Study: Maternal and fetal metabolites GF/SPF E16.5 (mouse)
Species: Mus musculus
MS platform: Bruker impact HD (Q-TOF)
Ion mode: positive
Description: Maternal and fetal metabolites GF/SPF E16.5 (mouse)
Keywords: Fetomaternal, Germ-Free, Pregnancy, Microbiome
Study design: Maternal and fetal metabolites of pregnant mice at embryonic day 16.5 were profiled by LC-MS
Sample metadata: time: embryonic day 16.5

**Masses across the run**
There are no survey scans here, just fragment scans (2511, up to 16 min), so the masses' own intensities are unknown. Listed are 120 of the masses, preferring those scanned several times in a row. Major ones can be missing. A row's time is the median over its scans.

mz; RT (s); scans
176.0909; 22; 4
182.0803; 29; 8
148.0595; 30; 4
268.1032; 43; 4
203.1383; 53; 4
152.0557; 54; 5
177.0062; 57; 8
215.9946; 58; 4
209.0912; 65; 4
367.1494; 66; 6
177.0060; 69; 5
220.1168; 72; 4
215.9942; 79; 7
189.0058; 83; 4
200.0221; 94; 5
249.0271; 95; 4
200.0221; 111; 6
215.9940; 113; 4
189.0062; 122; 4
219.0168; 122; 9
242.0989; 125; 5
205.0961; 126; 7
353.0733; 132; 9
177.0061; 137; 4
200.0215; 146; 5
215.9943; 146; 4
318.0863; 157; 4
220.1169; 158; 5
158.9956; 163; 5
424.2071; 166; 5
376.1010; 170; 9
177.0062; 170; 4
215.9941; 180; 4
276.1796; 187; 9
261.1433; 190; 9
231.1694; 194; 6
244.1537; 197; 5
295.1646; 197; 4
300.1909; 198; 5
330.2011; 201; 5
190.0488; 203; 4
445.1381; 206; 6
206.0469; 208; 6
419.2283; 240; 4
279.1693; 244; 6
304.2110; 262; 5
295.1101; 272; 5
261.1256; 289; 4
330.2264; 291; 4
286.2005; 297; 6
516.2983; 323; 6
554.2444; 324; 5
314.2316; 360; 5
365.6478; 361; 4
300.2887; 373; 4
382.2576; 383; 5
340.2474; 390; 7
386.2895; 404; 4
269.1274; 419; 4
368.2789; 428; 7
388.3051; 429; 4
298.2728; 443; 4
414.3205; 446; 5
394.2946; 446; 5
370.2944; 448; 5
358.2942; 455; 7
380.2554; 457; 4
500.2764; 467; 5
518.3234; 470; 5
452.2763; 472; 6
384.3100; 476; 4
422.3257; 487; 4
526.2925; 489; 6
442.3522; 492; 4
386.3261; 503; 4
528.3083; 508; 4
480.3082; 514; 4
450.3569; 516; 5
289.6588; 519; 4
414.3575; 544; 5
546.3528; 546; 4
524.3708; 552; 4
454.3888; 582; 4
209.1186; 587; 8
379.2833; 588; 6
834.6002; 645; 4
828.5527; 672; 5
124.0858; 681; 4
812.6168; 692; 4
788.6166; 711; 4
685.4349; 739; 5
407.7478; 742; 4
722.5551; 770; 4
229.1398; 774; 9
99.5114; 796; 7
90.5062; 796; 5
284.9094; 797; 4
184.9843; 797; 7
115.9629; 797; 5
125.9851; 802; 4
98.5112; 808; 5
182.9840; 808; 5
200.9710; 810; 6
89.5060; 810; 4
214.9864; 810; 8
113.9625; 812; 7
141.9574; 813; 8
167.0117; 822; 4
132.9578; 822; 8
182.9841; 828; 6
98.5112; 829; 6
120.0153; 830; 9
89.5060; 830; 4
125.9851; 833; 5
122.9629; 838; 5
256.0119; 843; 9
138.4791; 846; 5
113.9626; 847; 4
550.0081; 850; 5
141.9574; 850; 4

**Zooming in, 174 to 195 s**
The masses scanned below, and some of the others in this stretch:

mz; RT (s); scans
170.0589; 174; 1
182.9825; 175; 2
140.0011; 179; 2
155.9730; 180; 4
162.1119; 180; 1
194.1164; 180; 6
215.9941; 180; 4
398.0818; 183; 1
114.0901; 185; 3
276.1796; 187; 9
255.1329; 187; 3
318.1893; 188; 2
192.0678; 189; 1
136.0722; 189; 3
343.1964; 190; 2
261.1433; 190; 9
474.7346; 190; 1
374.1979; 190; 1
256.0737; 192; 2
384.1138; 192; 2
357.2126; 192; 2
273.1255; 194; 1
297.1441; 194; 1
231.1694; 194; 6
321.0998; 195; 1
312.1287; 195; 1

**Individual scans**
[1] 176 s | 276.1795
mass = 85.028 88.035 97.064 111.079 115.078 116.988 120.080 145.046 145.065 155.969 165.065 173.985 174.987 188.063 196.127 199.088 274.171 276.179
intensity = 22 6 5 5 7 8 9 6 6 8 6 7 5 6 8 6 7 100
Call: Ion formula probably C13H26NO5+. This scan alone may not settle the call.

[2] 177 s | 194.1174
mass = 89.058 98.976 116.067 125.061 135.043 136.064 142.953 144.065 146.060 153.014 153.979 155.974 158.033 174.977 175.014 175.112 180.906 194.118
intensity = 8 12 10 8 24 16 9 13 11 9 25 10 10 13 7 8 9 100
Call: Ion formula probably C11H16NO2+. This scan alone may not settle the call.

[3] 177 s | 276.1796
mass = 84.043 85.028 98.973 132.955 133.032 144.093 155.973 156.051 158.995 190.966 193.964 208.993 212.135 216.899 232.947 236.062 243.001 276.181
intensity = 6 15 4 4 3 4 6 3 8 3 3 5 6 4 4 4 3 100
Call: Ion formula probably C13H26NO5+. This scan alone may not settle the call.

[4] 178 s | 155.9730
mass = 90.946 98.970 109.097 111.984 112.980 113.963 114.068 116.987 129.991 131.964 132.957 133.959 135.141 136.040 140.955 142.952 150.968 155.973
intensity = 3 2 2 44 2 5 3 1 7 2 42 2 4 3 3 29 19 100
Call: Likely inorganic or metal-containing ion.

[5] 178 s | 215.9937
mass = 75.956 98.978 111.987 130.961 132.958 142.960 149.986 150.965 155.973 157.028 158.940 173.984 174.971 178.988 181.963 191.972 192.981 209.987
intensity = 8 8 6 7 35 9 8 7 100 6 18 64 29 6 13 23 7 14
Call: Likely inorganic or metal-containing ion. This scan alone may not settle the call.

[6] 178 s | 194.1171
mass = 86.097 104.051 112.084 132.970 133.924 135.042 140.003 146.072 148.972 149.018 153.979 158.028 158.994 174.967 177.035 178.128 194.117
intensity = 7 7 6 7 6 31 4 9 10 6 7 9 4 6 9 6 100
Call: Ion C11H16NO2+, likely [M+H]+ of C11H15NO2; structure open.

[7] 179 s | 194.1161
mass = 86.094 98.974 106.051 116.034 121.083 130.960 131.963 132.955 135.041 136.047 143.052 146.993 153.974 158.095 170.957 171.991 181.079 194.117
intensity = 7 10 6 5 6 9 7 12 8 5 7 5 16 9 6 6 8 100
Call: Ion formula probably C11H16NO2+. This scan alone may not settle the call.

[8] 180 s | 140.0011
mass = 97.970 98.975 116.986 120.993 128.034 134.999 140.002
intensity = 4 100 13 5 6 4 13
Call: Ion formula probably C2H6NO4S+.
Peak assignments:
98.975 H3O4S+ (C2H3N lost)

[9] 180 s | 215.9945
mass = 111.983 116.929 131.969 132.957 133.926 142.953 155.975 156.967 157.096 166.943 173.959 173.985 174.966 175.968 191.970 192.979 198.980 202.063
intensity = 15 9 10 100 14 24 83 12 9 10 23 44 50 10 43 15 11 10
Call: Likely inorganic or metal-containing ion. This scan alone may not settle the call.

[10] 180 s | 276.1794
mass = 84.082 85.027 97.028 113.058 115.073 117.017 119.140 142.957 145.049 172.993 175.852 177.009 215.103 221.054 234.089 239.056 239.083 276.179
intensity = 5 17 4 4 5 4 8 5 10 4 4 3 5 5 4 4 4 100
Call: The ion is C13H26NO5+. This scan alone may not settle the call.

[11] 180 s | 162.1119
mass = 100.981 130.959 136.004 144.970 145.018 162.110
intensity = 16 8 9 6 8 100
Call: Ion formula probably C7H16NO3+.

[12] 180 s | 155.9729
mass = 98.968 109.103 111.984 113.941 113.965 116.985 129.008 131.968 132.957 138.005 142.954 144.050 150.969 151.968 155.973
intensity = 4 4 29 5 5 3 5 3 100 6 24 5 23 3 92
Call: Likely inorganic or metal-containing ion.

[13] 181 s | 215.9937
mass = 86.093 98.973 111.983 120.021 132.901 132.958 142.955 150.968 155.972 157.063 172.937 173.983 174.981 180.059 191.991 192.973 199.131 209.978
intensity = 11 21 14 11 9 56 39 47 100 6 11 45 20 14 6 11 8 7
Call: Likely inorganic or metal-containing ion.

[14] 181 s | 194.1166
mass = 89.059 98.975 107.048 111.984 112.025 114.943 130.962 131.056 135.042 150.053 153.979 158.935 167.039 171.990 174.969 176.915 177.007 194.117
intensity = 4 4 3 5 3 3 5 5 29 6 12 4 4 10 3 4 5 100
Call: Ion C11H16NO2+, likely [M+H]+ of C11H15NO2; structure open.

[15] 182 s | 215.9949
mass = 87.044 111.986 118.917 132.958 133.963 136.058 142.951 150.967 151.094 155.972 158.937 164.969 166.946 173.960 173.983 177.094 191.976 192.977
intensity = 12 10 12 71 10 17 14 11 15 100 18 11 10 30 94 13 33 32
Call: Likely inorganic or metal-containing ion. This scan alone may not settle the call.

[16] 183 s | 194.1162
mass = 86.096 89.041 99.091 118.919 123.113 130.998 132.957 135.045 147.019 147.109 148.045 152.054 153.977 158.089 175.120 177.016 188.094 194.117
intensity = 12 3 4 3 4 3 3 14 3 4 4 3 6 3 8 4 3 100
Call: Ion formula probably C11H16NO2+. This scan alone may not settle the call.

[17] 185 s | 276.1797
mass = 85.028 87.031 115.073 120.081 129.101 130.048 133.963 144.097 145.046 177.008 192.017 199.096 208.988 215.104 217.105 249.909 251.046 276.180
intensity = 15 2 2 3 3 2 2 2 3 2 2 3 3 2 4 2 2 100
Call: Likely the lipid CAR 6:0;O (C13H25NO5, [M+H]+). This scan alone may not settle the call.
Peak assignments:
85.028 C4H5O2+ (C9H21NO3 lost)
120.081 C8H10N+
130.048 C5H8NO3+ (C8H18O2 lost)
199.096 C10H15O4+
217.105 C10H17O5+ (C3H9N lost)
276.180 precursor

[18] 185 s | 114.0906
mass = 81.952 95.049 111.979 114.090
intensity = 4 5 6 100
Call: Ion formula probably C6H12NO+.

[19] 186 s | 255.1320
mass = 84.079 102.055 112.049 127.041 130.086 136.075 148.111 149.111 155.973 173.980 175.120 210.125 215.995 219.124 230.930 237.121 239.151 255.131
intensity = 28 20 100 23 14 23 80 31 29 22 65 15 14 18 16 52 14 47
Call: Ion formula probably C12H19N2O4+. This scan alone may not settle the call.

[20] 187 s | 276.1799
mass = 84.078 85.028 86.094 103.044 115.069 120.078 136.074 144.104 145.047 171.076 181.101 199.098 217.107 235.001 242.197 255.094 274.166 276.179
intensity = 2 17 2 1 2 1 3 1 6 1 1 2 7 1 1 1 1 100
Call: Likely the lipid CAR 6:0;O (C13H25NO5, [M+H]+). This scan alone may not settle the call.
Peak assignments:
85.028 C4H5O2+ (C9H21NO3 lost)
136.074 C8H10NO+
217.107 C10H17O5+ (C3H9N lost)
276.179 precursor

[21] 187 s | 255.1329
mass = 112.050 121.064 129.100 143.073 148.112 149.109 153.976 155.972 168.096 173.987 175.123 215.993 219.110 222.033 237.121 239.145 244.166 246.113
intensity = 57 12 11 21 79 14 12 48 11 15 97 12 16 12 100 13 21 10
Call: Likely pyrraline, NC(CCCCn1c(C=O)ccc1CO)C(=O)O (C12H18N2O4, [M+H]+).
Peak assignments:
121.064 C8H9O+ (C4H10N2O3 lost)
129.100 C6H13N2O+ (C6H6O3 lost)
148.112 C10H14N+ (C2H5NO4 lost)
175.123 C11H15N2+ (CH4O4 lost)
219.110 C12H15N2O2+ (2 H2O lost)
237.121 C12H17N2O3+ (H2O lost)
Possible structures for C12H18N2O4 [M+H]+ (probability):
pyrraline, NC(CCCCn1c(C=O)ccc1CO)C(=O)O 79%
none of these 21%

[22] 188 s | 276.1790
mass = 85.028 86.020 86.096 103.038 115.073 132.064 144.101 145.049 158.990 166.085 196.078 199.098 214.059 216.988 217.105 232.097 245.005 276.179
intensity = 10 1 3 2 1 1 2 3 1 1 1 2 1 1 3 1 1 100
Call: Fragments are those of a acylcarnitine. Mass fits CAR 6:0;O, C13H25NO5, as [M+H]+. Only the carbons, unsaturation and extra oxygens of the chain are known.
Peak assignments:
85.028 C4H5O2+ (C9H21NO3 lost)
86.096 C5H12N+ (C8H14O5 lost)
103.038 C4H7O3+ (C9H19NO2 lost)
132.064 C5H10NO3+ (C8H16O2 lost)
144.101 C7H14NO2+ (C6H12O3 lost)
145.049 C6H9O4+ (C7H17NO lost)
217.105 C10H17O5+ (C3H9N lost)
276.179 precursor

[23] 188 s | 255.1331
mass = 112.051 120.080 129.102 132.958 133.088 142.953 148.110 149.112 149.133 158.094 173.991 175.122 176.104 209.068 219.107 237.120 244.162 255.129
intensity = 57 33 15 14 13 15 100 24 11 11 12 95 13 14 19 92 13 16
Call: Likely pyrraline, NC(CCCCn1c(C=O)ccc1CO)C(=O)O (C12H18N2O4, [M+H]+).
Peak assignments:
120.080 C8H10N+ (C4H9NO4 lost)
129.102 C6H13N2O+ (C6H6O3 lost)
148.110 C10H14N+ (C2H5NO4 lost)
149.133 C11H17+ (CH2N2O4 lost)
158.094 C11H12N+
175.122 C11H15N2+ (CH4O4 lost)
237.120 C12H17N2O3+ (H2O lost)
255.129 precursor
Possible structures for C12H18N2O4 [M+H]+ (probability):
pyrraline, NC(CCCCn1c(C=O)ccc1CO)C(=O)O 80%
none of these 20%

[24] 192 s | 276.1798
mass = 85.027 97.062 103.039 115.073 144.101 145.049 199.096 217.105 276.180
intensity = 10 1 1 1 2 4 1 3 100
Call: acylcarnitine; CAR 6:0;O; C13H25NO5; [M+H]+.
Peak assignments:
85.027 C4H5O2+ (C9H21NO3 lost)
103.039 C4H7O3+ (C9H19NO2 lost)
115.073 C6H11O2+ (C7H15NO3 lost)
144.101 C7H14NO2+ (C6H12O3 lost)
145.049 C6H9O4+ (C7H17NO lost)
199.096 C10H15O4+
217.105 C10H17O5+ (C3H9N lost)
276.180 precursor

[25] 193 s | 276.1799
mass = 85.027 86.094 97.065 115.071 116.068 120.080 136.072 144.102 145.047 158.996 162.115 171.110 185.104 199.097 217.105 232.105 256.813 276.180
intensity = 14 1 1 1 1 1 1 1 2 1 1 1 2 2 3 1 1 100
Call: Fragments are those of a acylcarnitine. Mass fits CAR 6:0;O, C13H25NO5, as [M+H]+.
Peak assignments:
85.027 C4H5O2+ (C9H21NO3 lost)
97.065 C6H9O+ (C7H17NO4 lost)
120.080 C8H10N+
144.102 C7H14NO2+ (C6H12O3 lost)
145.047 C6H9O4+ (C7H17NO lost)
217.105 C10H17O5+ (C3H9N lost)
276.180 precursor

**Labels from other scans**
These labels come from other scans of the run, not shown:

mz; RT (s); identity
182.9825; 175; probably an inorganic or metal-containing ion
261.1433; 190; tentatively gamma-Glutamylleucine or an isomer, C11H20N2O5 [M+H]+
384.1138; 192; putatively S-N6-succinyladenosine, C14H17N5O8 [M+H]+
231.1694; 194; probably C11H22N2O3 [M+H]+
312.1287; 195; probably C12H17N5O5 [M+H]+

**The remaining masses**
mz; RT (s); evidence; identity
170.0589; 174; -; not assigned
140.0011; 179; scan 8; tentatively C2H6NO4S+
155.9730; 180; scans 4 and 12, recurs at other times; probably an inorganic or metal-containing ion (perhaps background, or a peak's tail)
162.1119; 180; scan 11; tentatively C7H16NO3+
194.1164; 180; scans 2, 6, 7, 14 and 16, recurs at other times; probably C11H15NO2 [M+H]+ (perhaps background, or a peak's tail)
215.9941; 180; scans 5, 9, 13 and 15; probably an inorganic or metal-containing ion
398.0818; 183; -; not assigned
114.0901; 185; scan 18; tentatively C6H12NO+
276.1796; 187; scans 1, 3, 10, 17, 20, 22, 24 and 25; likely CAR 6:0;O, C13H25NO5 [M+H]+
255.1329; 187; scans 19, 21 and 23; likely pyrraline, C12H18N2O4 [M+H]+
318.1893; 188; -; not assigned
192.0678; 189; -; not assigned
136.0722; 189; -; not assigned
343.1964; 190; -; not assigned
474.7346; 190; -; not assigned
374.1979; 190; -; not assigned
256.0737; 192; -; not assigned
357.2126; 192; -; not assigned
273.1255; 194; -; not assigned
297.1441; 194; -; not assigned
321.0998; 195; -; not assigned